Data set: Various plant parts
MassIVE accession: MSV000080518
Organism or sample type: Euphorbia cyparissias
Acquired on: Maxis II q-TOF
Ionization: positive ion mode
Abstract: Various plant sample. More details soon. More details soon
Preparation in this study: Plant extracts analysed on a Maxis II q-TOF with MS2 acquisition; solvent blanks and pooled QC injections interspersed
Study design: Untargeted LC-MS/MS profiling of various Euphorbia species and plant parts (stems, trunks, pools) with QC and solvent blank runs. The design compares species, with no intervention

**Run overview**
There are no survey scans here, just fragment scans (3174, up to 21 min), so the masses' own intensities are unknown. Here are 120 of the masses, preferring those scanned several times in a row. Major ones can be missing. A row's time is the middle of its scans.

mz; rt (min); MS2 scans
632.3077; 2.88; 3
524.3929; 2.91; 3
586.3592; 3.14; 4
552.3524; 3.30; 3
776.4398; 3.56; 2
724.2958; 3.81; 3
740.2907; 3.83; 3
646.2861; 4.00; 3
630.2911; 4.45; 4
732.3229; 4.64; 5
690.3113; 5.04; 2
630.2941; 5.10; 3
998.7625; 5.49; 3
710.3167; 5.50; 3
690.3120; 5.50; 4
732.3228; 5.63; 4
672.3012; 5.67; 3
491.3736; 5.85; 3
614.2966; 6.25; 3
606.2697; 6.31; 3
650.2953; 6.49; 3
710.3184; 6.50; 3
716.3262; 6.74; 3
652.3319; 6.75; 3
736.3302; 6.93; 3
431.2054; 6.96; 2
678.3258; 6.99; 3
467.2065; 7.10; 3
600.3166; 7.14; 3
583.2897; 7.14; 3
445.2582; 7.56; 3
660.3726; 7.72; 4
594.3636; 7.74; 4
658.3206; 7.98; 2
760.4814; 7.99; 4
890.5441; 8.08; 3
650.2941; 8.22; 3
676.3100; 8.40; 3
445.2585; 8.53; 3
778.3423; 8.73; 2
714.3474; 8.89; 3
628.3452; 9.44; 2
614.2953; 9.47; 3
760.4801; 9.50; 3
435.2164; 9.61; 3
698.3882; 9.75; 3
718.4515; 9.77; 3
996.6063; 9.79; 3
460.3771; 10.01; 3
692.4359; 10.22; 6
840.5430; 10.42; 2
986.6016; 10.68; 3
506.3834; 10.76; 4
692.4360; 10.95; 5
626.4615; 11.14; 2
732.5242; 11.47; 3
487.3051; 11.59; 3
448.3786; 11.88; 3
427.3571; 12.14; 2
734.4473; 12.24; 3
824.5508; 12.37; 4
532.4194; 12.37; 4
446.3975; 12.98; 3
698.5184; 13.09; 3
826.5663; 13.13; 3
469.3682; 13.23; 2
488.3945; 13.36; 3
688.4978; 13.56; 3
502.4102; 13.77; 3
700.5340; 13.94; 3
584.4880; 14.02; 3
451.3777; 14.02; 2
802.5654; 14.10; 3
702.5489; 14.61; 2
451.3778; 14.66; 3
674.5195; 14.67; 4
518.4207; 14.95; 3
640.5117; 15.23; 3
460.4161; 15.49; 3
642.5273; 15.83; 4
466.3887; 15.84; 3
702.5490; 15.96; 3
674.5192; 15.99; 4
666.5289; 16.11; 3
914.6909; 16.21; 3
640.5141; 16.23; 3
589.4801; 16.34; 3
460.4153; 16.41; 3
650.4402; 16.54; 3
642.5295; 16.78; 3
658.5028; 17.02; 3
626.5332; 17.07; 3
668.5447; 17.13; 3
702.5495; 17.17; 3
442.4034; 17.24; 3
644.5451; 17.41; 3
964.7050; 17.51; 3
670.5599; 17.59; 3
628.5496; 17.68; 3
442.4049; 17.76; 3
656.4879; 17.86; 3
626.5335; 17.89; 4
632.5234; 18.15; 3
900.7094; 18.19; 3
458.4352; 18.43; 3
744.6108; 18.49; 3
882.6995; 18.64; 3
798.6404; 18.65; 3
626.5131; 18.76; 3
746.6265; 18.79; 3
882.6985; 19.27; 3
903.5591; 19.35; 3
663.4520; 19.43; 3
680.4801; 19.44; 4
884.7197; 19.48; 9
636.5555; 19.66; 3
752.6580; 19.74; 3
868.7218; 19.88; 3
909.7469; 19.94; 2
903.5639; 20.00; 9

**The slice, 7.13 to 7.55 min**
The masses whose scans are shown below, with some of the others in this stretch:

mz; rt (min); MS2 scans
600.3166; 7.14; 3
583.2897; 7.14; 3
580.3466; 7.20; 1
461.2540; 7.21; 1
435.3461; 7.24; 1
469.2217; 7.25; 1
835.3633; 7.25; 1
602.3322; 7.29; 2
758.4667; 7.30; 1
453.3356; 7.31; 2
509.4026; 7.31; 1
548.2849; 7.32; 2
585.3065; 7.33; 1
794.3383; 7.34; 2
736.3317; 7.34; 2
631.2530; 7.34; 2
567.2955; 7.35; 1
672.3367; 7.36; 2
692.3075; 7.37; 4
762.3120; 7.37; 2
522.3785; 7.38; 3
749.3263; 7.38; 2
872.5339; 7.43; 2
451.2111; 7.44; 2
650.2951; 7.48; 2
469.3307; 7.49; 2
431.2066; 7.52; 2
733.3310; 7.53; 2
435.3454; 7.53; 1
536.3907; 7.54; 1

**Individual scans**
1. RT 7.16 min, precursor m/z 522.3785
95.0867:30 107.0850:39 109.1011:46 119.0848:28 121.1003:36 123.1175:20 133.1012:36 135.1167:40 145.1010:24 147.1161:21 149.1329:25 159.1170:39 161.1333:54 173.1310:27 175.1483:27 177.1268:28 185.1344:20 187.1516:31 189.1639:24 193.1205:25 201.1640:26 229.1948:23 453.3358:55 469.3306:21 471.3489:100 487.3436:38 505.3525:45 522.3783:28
C30H52NO6+; most likely C30H48O6 as [M+NH4]+. No structure assigned.
Annotated peaks:
- 95.0867: C7H11+
- 107.0850: C8H11+
- 109.1011: C8H13+
- 119.0848: C9H11+
- 123.1175: C9H15+
- 135.1167: C10H15+
- 145.1010: C11H13+
- 147.1161: C11H15+
- 149.1329: C11H17+
- 159.1170: C12H15+
- 161.1333: C12H17+
- 173.1310: C13H17+
- 175.1483: C13H19+
- 177.1268: C12H17O+
- 189.1639: C14H21+
- 193.1205: C12H17O2+
- 201.1640: C15H21+
- 229.1948: C17H25+
- 469.3306: C30H45O4+ (loss of 2 H2O + NH3)
- 487.3436: C30H47O5+ (loss of H2O + NH3)
- 505.3525: C30H49O6+ (loss of NH3)
- 522.3783: C30H52NO6+ precursor

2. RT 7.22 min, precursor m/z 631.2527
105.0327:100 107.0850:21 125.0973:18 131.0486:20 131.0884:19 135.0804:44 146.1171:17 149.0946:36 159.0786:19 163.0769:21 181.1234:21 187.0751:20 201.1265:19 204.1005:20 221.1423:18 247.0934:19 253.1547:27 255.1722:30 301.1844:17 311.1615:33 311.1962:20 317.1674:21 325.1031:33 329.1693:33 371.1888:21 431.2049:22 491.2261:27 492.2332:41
Tentative formulas, best first: C24H43N2O17+ 0.11.

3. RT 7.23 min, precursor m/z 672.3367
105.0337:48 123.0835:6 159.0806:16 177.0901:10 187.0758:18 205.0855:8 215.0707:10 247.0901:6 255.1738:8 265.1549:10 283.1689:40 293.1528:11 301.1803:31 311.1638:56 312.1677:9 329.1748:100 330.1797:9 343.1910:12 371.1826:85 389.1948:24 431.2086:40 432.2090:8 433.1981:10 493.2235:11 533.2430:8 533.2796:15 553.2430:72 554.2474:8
Tentative formulas, best first: C36H50NO11+ 0.15.

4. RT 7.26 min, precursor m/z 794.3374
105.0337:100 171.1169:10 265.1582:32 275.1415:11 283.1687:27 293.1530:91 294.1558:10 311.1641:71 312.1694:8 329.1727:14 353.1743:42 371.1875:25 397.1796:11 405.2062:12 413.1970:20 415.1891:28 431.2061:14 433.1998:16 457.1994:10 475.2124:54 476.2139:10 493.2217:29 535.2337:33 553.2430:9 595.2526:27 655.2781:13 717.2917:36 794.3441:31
The ion is C42H52NO14+.
Annotated peaks:
- 105.0337: C7H5O+
- 171.1169: C13H15+
- 265.1582: C19H21O+
- 275.1415: C20H19O+
- 283.1687: C19H23O2+
- 293.1530: C20H21O2+
- 311.1641: C20H23O3+
- 329.1727: C20H25O4+
- 353.1743: C22H25O4+
- 397.1796: C27H25O3+
- 405.2062: C26H29O4+
- 415.1891: C27H27O4+
- 431.2061: C24H31O7+
- 433.1998: C27H29O5+
- 457.1994: C29H29O5+
- 595.2526: C33H39O10+ (loss of C9H13NO4)
- 655.2781: C35H43O12+ (loss of C7H9NO2)
- 717.2917: C40H45O12+ (loss of C2H7NO2)
- 794.3441: C42H52NO14+ precursor

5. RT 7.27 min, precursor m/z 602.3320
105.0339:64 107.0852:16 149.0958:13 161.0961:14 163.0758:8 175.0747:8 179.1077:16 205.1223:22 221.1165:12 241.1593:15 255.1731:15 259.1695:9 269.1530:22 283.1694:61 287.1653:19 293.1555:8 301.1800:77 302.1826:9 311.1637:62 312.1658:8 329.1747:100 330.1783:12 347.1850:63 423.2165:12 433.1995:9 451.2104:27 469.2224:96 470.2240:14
Tentatively C=C1CC2(O)C(=O)C(C)(C)CC2C(C)(O)C(=O)C2(O)CC(C)C(OC(=O)c3ccccc3)C2C1OC(=O)C(C)C(C)C or a related isomer (C33H44O9, [M+NH4]+).
Annotated peaks:
- 105.0339: C7H5O+
- 107.0852: C8H11+
- 149.0958: C10H13O+
- 161.0961: C11H13O+
- 163.0758: C10H11O2+
- 175.0747: C11H11O2+
- 179.1077: C11H15O2+
- 205.1223: C13H17O2+
- 221.1165: C13H17O3+
- 241.1593: C17H21O+
- 255.1731: C18H23O+
- 259.1695: C17H23O2+
- 269.1530: C18H21O2+
- 283.1694: C19H23O2+
- 287.1653: C18H23O3+
- 301.1800: C19H25O3+
- 311.1637: C20H23O3+
- 329.1747: C20H25O4+
- 347.1850: C20H27O5+
- 423.2165: C26H31O5+ (loss of C7H17NO4)
- 469.2224: C27H33O7+ (loss of C6H15NO2)
Candidates for C33H44O9 [M+NH4]+, with the chance of each:
- C=C1CC2(O)C(=O)C(C)(C)CC2C(C)(O)C(=O)C2(O)CC(C)C(OC(=O)c3ccccc3)C2C1OC(=O)C(C)C(C)C 0.16
- none of these 0.84

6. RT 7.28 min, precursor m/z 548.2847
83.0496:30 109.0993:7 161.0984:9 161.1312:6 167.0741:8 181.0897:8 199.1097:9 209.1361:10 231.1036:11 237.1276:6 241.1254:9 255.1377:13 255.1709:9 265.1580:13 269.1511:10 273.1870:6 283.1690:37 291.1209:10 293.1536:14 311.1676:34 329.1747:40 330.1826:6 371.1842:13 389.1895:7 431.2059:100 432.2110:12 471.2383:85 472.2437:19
C29H42NO9+; most likely C29H38O9 as [M+NH4]+. No structure assigned.
Annotated peaks:
- 83.0496: C5H7O+
- 109.0993: C8H13+
- 161.1312: C12H17+
- 199.1097: C14H15O+
- 209.1361: C9H21O5+
- 237.1276: C17H17O+
- 241.1254: C9H21O7+
- 255.1377: C17H19O2+
- 255.1709: C18H23O+
- 265.1580: C19H21O+
- 269.1511: C18H21O2+
- 273.1870: C18H25O2+
- 283.1690: C19H23O2+
- 291.1209: C16H19O5+
- 293.1536: C20H21O2+
- 311.1676: C13H27O8+
- 329.1747: C20H25O4+
- 371.1842: C22H27O5+ (loss of C7H15NO4)
- 431.2059: C24H31O7+ (loss of C5H11NO2)
- 471.2383: C27H35O7+ (loss of C2H7NO2)
Candidates for C29H38O9 [M+NH4]+, with the chance of each:
- CC=C(C)C(=O)OC1C(OC(C)=O)C(C)=CC23OC2(CC(C)C3=O)C(=O)C(C)C(OC(C)=O)C2C1C2(C)C 0.14
- none of these 0.86

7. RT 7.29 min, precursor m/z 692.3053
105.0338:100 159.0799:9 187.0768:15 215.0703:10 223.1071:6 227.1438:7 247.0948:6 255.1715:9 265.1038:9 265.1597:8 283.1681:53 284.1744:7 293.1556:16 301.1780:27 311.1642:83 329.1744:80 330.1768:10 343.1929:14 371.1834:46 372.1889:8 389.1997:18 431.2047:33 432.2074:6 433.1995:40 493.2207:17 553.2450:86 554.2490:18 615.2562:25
C38H46NO11+; most likely C38H42O11 as [M+NH4]+. No structure assigned. Class: Prenol lipids.
Annotated peaks:
- 105.0338: C7H5O+
- 159.0799: C11H11O+
- 187.0768: C12H11O2+
- 215.0703: C13H11O3+
- 227.1438: C16H19O+
- 247.0948: C14H15O4+
- 255.1715: C18H23O+
- 265.1597: C19H21O+
- 283.1681: C19H23O2+
- 301.1780: C19H25O3+
- 311.1642: C20H23O3+
- 329.1744: C20H25O4+
- 371.1834: C22H27O5+
- 431.2047: C24H31O7+
- 433.1995: C27H29O5+
- 493.2207: C29H33O7+ (loss of C9H13NO4)
- 553.2450: C31H37O9+ (loss of C7H9NO2)
- 615.2562: C36H39O9+ (loss of C2H7NO2)

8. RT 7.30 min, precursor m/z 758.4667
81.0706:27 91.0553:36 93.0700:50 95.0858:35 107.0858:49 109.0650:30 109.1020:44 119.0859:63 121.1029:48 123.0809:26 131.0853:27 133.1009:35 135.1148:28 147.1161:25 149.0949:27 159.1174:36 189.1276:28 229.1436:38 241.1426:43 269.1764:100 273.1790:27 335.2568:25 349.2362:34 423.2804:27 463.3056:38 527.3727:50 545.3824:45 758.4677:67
Best ion formula, uncertain: C39H68NO13+. This scan alone may not settle the call.
Annotated peaks:
- 81.0706: C6H9+
- 91.0553: C7H7+
- 93.0700: C7H9+
- 95.0858: C7H11+
- 107.0858: C8H11+
- 109.0650: C7H9O+
- 109.1020: C8H13+
- 119.0859: C9H11+
- 123.0809: C8H11O+
- 131.0853: C10H11+
- 135.1148: C10H15+
- 147.1161: C11H15+
- 149.0949: C10H13O+
- 159.1174: C12H15+
- 189.1276: C13H17O+
- 229.1436: C12H21O4+
- 241.1426: C13H21O4+
- 335.2568: C21H35O3+
- 349.2362: C21H33O4+
- 463.3056: C27H43O6+
- 527.3727: C26H55O10+
- 545.3824: C33H53O6+
- 758.4677: C39H68NO13+ precursor

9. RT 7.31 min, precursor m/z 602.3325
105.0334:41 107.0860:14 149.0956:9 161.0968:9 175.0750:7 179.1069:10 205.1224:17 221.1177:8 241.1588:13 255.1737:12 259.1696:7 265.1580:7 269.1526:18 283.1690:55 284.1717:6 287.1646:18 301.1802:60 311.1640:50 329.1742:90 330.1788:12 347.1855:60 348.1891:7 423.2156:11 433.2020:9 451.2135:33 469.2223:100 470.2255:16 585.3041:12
Tentatively C=C1CC2(O)C(=O)C(C)(C)CC2C(C)(O)C(=O)C2(O)CC(C)C(OC(=O)c3ccccc3)C2C1OC(=O)C(C)C(C)C or a related isomer (C33H44O9, [M+NH4]+).
Annotated peaks:
- 105.0334: C7H5O+
- 107.0860: C8H11+
- 149.0956: C10H13O+
- 161.0968: C11H13O+
- 175.0750: C11H11O2+
- 179.1069: C11H15O2+
- 205.1224: C13H17O2+
- 221.1177: C13H17O3+
- 241.1588: C17H21O+
- 255.1737: C18H23O+
- 259.1696: C17H23O2+
- 265.1580: C19H21O+
- 269.1526: C18H21O2+
- 283.1690: C19H23O2+
- 287.1646: C18H23O3+
- 301.1802: C19H25O3+
- 311.1640: C20H23O3+
- 329.1742: C20H25O4+
- 347.1855: C20H27O5+
- 423.2156: C26H31O5+ (loss of C7H17NO4)
- 469.2223: C27H33O7+ (loss of C6H15NO2)
- 585.3041: C33H45O9+ (loss of NH3)
Candidates for C33H44O9 [M+NH4]+, with the chance of each:
- C=C1CC2(O)C(=O)C(C)(C)CC2C(C)(O)C(=O)C2(O)CC(C)C(OC(=O)c3ccccc3)C2C1OC(=O)C(C)C(C)C 0.16
- none of these 0.84

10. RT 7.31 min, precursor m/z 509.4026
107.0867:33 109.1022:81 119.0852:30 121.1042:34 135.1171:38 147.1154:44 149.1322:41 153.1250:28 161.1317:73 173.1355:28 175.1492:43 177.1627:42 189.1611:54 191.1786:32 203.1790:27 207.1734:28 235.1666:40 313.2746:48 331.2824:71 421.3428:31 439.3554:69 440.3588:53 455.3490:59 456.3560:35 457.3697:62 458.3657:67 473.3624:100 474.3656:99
Best ion formula, uncertain: C30H54NO5+. The selected precursor is its M+1 isotope peak.

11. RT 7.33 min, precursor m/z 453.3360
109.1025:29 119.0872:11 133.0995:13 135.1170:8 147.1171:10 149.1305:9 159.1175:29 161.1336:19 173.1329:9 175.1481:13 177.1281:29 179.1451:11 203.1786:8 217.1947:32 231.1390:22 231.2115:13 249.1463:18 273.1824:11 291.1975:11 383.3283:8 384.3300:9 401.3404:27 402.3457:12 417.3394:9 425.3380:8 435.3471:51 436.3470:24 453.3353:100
The ion is C30H45O3+.
Annotated peaks:
- 109.1025: C8H13+
- 135.1170: C10H15+
- 147.1171: C11H15+
- 149.1305: C11H17+
- 159.1175: C12H15+
- 161.1336: C12H17+
- 173.1329: C13H17+
- 175.1481: C13H19+
- 177.1281: C12H17O+
- 203.1786: C15H23+
- 217.1947: C16H25+
- 231.1390: C15H19O2+
- 231.2115: C17H27+
- 249.1463: C15H21O3+
- 273.1824: C18H25O2+ (loss of C12H20O)
- 291.1975: C18H27O3+ (loss of C12H18)
- 383.3283: C27H43O+ (loss of C3H2O2)
- 425.3380: C29H45O2+ (loss of CO)
- 453.3353: C30H45O3+ precursor

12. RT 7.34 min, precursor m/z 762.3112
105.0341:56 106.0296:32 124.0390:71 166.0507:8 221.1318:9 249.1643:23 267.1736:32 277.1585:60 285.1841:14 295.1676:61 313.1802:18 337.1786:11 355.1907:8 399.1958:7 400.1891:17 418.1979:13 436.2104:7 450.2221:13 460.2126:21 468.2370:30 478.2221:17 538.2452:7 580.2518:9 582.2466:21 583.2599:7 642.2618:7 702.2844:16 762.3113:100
C41H48NO13+; most likely C41H47NO13 as [M+H]+. No structure assigned.
Annotated peaks:
- 105.0341: C7H5O+
- 106.0296: C6H4NO+
- 124.0390: C6H6NO2+
- 166.0507: C8H8NO3+
- 221.1318: C17H17+
- 249.1643: C19H21+
- 267.1736: C19H23O+
- 277.1585: C20H21O+
- 285.1841: C19H25O2+
- 295.1676: C20H23O2+
- 313.1802: C20H25O3+
- 337.1786: C22H25O3+
- 355.1907: C22H27O4+
- 400.1891: C26H26NO3+
- 418.1979: C26H28NO4+
- 436.2104: C26H30NO5+
- 468.2370: C27H34NO6+
- 582.2466: C35H36NO7+ (loss of C6H12O6)
- 642.2618: C37H40NO9+ (loss of C4H8O4)
- 702.2844: C39H44NO11+ (loss of C2H4O2)
- 762.3113: C41H48NO13+ precursor

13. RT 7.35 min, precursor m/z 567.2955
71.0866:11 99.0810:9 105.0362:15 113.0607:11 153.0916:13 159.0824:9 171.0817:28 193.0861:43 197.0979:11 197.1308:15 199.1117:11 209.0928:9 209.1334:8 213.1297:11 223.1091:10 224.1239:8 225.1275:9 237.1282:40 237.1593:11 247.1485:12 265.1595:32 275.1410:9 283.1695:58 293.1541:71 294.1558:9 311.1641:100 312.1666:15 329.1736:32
C33H43O8+; most likely C33H42O8 as [M+H]+. No structure assigned.
Annotated peaks:
- 71.0866: C5H11+
- 99.0810: C6H11O+
- 113.0607: C6H9O2+
- 153.0916: C9H13O2+
- 171.0817: C12H11O+
- 193.0861: C11H13O3+
- 197.0979: C14H13O+
- 197.1308: C15H17+
- 199.1117: C14H15O+
- 209.1334: C16H17+
- 223.1091: C16H15O+
- 225.1275: C16H17O+
- 237.1282: C17H17O+
- 247.1485: C19H19+
- 265.1595: C19H21O+
- 275.1410: C20H19O+
- 283.1695: C19H23O2+
- 293.1541: C20H21O2+
- 311.1641: C20H23O3+
- 329.1736: C20H25O4+

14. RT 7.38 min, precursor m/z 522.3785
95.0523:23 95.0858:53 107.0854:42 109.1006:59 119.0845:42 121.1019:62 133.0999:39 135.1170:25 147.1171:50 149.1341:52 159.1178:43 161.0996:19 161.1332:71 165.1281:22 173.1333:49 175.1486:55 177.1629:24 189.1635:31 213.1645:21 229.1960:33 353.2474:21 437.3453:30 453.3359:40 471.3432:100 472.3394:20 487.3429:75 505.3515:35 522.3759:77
Best ion formula, uncertain: C30H52NO6+.
Annotated peaks:
- 95.0858: C7H11+
- 107.0854: C8H11+
- 109.1006: C8H13+
- 119.0845: C9H11+
- 135.1170: C10H15+
- 147.1171: C11H15+
- 159.1178: C12H15+
- 161.1332: C12H17+
- 165.1281: C11H17O+
- 173.1333: C13H17+
- 175.1486: C13H19+
- 177.1629: C13H21+
- 189.1635: C14H21+
- 213.1645: C16H21+
- 229.1960: C17H25+
- 472.3394: C29H46NO4+
- 487.3429: C30H47O5+ (loss of H2O + NH3)
- 505.3515: C30H49O6+ (loss of NH3)
- 522.3759: C30H52NO6+ precursor

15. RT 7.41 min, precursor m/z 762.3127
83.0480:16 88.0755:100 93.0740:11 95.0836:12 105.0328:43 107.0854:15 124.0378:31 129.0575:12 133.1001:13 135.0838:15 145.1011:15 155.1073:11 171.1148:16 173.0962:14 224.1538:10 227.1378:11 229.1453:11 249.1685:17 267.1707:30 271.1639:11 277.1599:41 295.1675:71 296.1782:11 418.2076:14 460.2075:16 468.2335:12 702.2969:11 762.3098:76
C41H48NO13+; most likely C41H47NO13 as [M+H]+. No structure assigned. This scan alone may not settle the call.
Annotated peaks:
- 83.0480: C5H7O+
- 88.0755: C4H10NO+
- 95.0836: C7H11+
- 105.0328: C7H5O+
- 107.0854: C8H11+
- 124.0378: C6H6NO2+
- 145.1011: C11H13+
- 155.1073: C9H15O2+
- 171.1148: C13H15+
- 173.0962: C12H13O+
- 249.1685: C12H25O5+
- 267.1707: C19H23O+
- 277.1599: C20H21O+
- 295.1675: C20H23O2+
- 418.2076: C19H32NO9+
- 460.2075: C28H30NO5+
- 468.2335: C27H34NO6+
- 702.2969: C39H44NO11+ (loss of C2H4O2)
- 762.3098: C41H48NO13+ precursor

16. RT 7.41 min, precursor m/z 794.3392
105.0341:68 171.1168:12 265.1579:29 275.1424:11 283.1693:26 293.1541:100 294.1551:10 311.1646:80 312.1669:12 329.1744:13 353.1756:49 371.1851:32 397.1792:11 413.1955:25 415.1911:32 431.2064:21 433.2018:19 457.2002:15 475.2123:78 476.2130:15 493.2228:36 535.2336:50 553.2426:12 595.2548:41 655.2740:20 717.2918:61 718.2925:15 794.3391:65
Tentatively Trigoheterin B, C=C(C)C1(OC(C)=O)C(OC(=O)c2ccccc2)C(C)C2(O)C(C(OC(C)=O)C3(C)OC4(C(OC(=O)c5ccccc5)C(C)CC24)C3OC(C)=O)C1OC(C)=O or a related isomer (C42H48O14, [M+NH4]+).
Annotated peaks:
- 105.0341: C7H5O+
- 171.1168: C13H15+
- 265.1579: C19H21O+
- 275.1424: C20H19O+
- 283.1693: C19H23O2+
- 293.1541: C20H21O2+
- 311.1646: C20H23O3+
- 329.1744: C20H25O4+
- 353.1756: C22H25O4+
- 371.1851: C22H27O5+
- 397.1792: C27H25O3+
- 413.1955: C24H29O6+
- 457.2002: C29H29O5+
- 595.2548: C33H39O10+ (loss of C9H13NO4)
- 655.2740: C35H43O12+ (loss of C7H9NO2)
- 717.2918: C40H45O12+ (loss of C2H7NO2)
- 794.3391: C42H52NO14+ precursor

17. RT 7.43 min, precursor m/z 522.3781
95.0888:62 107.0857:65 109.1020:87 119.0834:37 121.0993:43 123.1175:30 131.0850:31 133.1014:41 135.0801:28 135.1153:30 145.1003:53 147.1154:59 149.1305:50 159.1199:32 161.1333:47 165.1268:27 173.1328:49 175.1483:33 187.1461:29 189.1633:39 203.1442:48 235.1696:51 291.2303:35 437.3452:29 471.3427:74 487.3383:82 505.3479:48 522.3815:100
Best ion formula, uncertain: C30H52NO6+.
Annotated peaks:
- 107.0857: C8H11+
- 109.1020: C8H13+
- 119.0834: C9H11+
- 123.1175: C9H15+
- 131.0850: C10H11+
- 135.0801: C9H11O+
- 135.1153: C10H15+
- 145.1003: C11H13+
- 147.1154: C11H15+
- 149.1305: C11H17+
- 161.1333: C12H17+
- 165.1268: C11H17O+
- 173.1328: C13H17+
- 175.1483: C13H19+
- 187.1461: C14H19+
- 189.1633: C14H21+
- 203.1442: C14H19O+
- 235.1696: C15H23O2+
- 291.2303: C19H31O2+
- 487.3383: C30H47O5+ (loss of H2O + NH3)
- 505.3479: C30H49O6+ (loss of NH3)
- 522.3815: C30H52NO6+ precursor

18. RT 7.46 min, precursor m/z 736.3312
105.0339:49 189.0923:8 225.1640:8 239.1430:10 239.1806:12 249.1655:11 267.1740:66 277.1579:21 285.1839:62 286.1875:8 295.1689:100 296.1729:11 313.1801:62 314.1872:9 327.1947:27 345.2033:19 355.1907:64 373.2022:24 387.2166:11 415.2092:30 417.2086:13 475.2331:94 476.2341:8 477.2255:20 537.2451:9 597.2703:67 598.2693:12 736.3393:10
C40H50NO12+; most likely C40H46O12 as [M+NH4]+. No structure assigned.
Annotated peaks:
- 105.0339: C7H5O+
- 189.0923: C12H13O2+
- 225.1640: C17H21+
- 239.1430: C17H19O+
- 239.1806: C18H23+
- 249.1655: C19H21+
- 267.1740: C19H23O+
- 277.1579: C20H21O+
- 285.1839: C19H25O2+
- 295.1689: C20H23O2+
- 313.1801: C20H25O3+
- 327.1947: C21H27O3+
- 345.2033: C21H29O4+
- 355.1907: C22H27O4+
- 387.2166: C23H31O5+
- 415.2092: C24H31O6+
- 475.2331: C26H35O8+
- 477.2255: C29H33O6+
- 537.2451: C31H37O8+ (loss of C9H13NO4)
- 597.2703: C33H41O10+ (loss of C7H9NO2)
- 598.2693: C32H40NO10+ (loss of C8H10O2)
- 736.3393: C40H50NO12+ precursor

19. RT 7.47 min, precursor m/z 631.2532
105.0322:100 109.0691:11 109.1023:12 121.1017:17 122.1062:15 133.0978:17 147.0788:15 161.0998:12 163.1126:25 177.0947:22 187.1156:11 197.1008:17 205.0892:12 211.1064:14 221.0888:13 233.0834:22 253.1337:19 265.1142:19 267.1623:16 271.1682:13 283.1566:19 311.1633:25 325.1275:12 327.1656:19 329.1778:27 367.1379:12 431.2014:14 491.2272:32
By mass alone: 109.1023 C8H13+.

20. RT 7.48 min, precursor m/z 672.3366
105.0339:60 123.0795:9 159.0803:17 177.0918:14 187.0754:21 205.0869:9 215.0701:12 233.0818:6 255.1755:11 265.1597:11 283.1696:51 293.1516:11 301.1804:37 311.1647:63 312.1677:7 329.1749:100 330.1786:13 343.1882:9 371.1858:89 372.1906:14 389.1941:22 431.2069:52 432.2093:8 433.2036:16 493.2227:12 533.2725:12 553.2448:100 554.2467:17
Tentative formulas, best first: C36H50NO11+ 0.14.

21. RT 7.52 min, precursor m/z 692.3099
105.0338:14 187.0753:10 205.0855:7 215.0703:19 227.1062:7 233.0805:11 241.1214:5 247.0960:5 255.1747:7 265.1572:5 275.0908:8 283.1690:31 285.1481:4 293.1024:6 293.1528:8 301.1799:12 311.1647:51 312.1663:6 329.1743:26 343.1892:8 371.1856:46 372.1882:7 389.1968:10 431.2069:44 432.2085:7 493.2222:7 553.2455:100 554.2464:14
C38H46NO11+; most likely C38H42O11 as [M+NH4]+. No structure assigned. Class: Prenol lipids.
Annotated peaks:
- 105.0338: C7H5O+
- 187.0753: C12H11O2+
- 205.0855: C12H13O3+
- 215.0703: C13H11O3+
- 227.1062: C15H15O2+
- 233.0805: C13H13O4+
- 241.1214: C16H17O2+
- 247.0960: C14H15O4+
- 255.1747: C18H23O+
- 265.1572: C19H21O+
- 275.0908: C15H15O5+
- 283.1690: C19H23O2+
- 285.1481: C18H21O3+
- 293.1024: C15H17O6+
- 293.1528: C20H21O2+
- 301.1799: C19H25O3+
- 311.1647: C20H23O3+
- 329.1743: C20H25O4+
- 343.1892: C21H27O4+
- 371.1856: C22H27O5+
- 431.2069: C24H31O7+
- 493.2222: C29H33O7+ (loss of C9H13NO4)
- 553.2455: C31H37O9+ (loss of C7H9NO2)

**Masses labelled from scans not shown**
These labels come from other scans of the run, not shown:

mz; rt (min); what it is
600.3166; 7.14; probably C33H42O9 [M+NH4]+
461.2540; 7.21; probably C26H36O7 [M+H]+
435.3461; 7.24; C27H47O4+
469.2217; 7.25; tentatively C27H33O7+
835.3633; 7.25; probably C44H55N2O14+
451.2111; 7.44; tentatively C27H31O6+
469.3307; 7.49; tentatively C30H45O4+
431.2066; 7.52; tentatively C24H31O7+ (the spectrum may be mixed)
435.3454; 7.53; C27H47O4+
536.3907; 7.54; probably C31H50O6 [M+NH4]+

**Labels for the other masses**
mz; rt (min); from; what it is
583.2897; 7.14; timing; probably [M+H]+ of the molecule that gives 600.3166 (C33H42O9)
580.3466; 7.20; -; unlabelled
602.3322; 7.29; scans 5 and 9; tentatively C=C1CC2(O)C(=O)C(C)(C)CC2C(C)(O)C(=O)C2(O)CC(C)C(OC(=O)c3ccccc3)C2C1OC(=O)C(C)C(C)C or an isomer, C33H44O9 [M+NH4]+
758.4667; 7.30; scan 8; tentatively C39H68NO13+
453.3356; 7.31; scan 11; C30H45O3+
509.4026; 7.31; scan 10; perhaps an isotope peak of C30H54NO5+
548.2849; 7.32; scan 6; probably C29H38O9 [M+NH4]+
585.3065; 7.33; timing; probably [M+H]+ of the molecule that gives 602.3322 (C33H44O9)
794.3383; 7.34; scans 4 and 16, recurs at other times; tentatively Trigoheterin B or an isomer, C42H48O14 [M+NH4]+ (perhaps background, or a peak's tail)
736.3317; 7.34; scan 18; probably C40H46O12 [M+NH4]+
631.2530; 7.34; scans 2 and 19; unlabelled
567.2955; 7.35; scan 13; probably C33H42O8 [M+H]+
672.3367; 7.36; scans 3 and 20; unlabelled
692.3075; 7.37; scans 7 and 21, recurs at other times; probably C38H42O11 [M+NH4]+ (perhaps background, or a peak's tail)
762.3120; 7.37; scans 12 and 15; probably C41H47NO13 [M+H]+
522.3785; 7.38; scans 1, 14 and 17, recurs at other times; probably C30H48O6 [M+NH4]+ (perhaps background, or a peak's tail)
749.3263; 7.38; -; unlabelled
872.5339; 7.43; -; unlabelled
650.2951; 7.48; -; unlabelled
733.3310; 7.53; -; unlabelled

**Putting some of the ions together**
- At 7.14 min, 2 masses probably come from one molecule, C33H42O9: 600.3166 [M+NH4]+ and 583.2897 [M+H]+.
- At 7.29 min, 2 masses probably come from one molecule, tentatively C=C1CC2(O)C(=O)C(C)(C)CC2C(C)(O)C(=O)C2(O)CC(C)C(OC(=O)c3ccccc3)C2C1OC(=O)C(C)C(C)C or an isomer (C33H44O9): 602.3322 [M+NH4]+ and 585.3065 [M+H]+.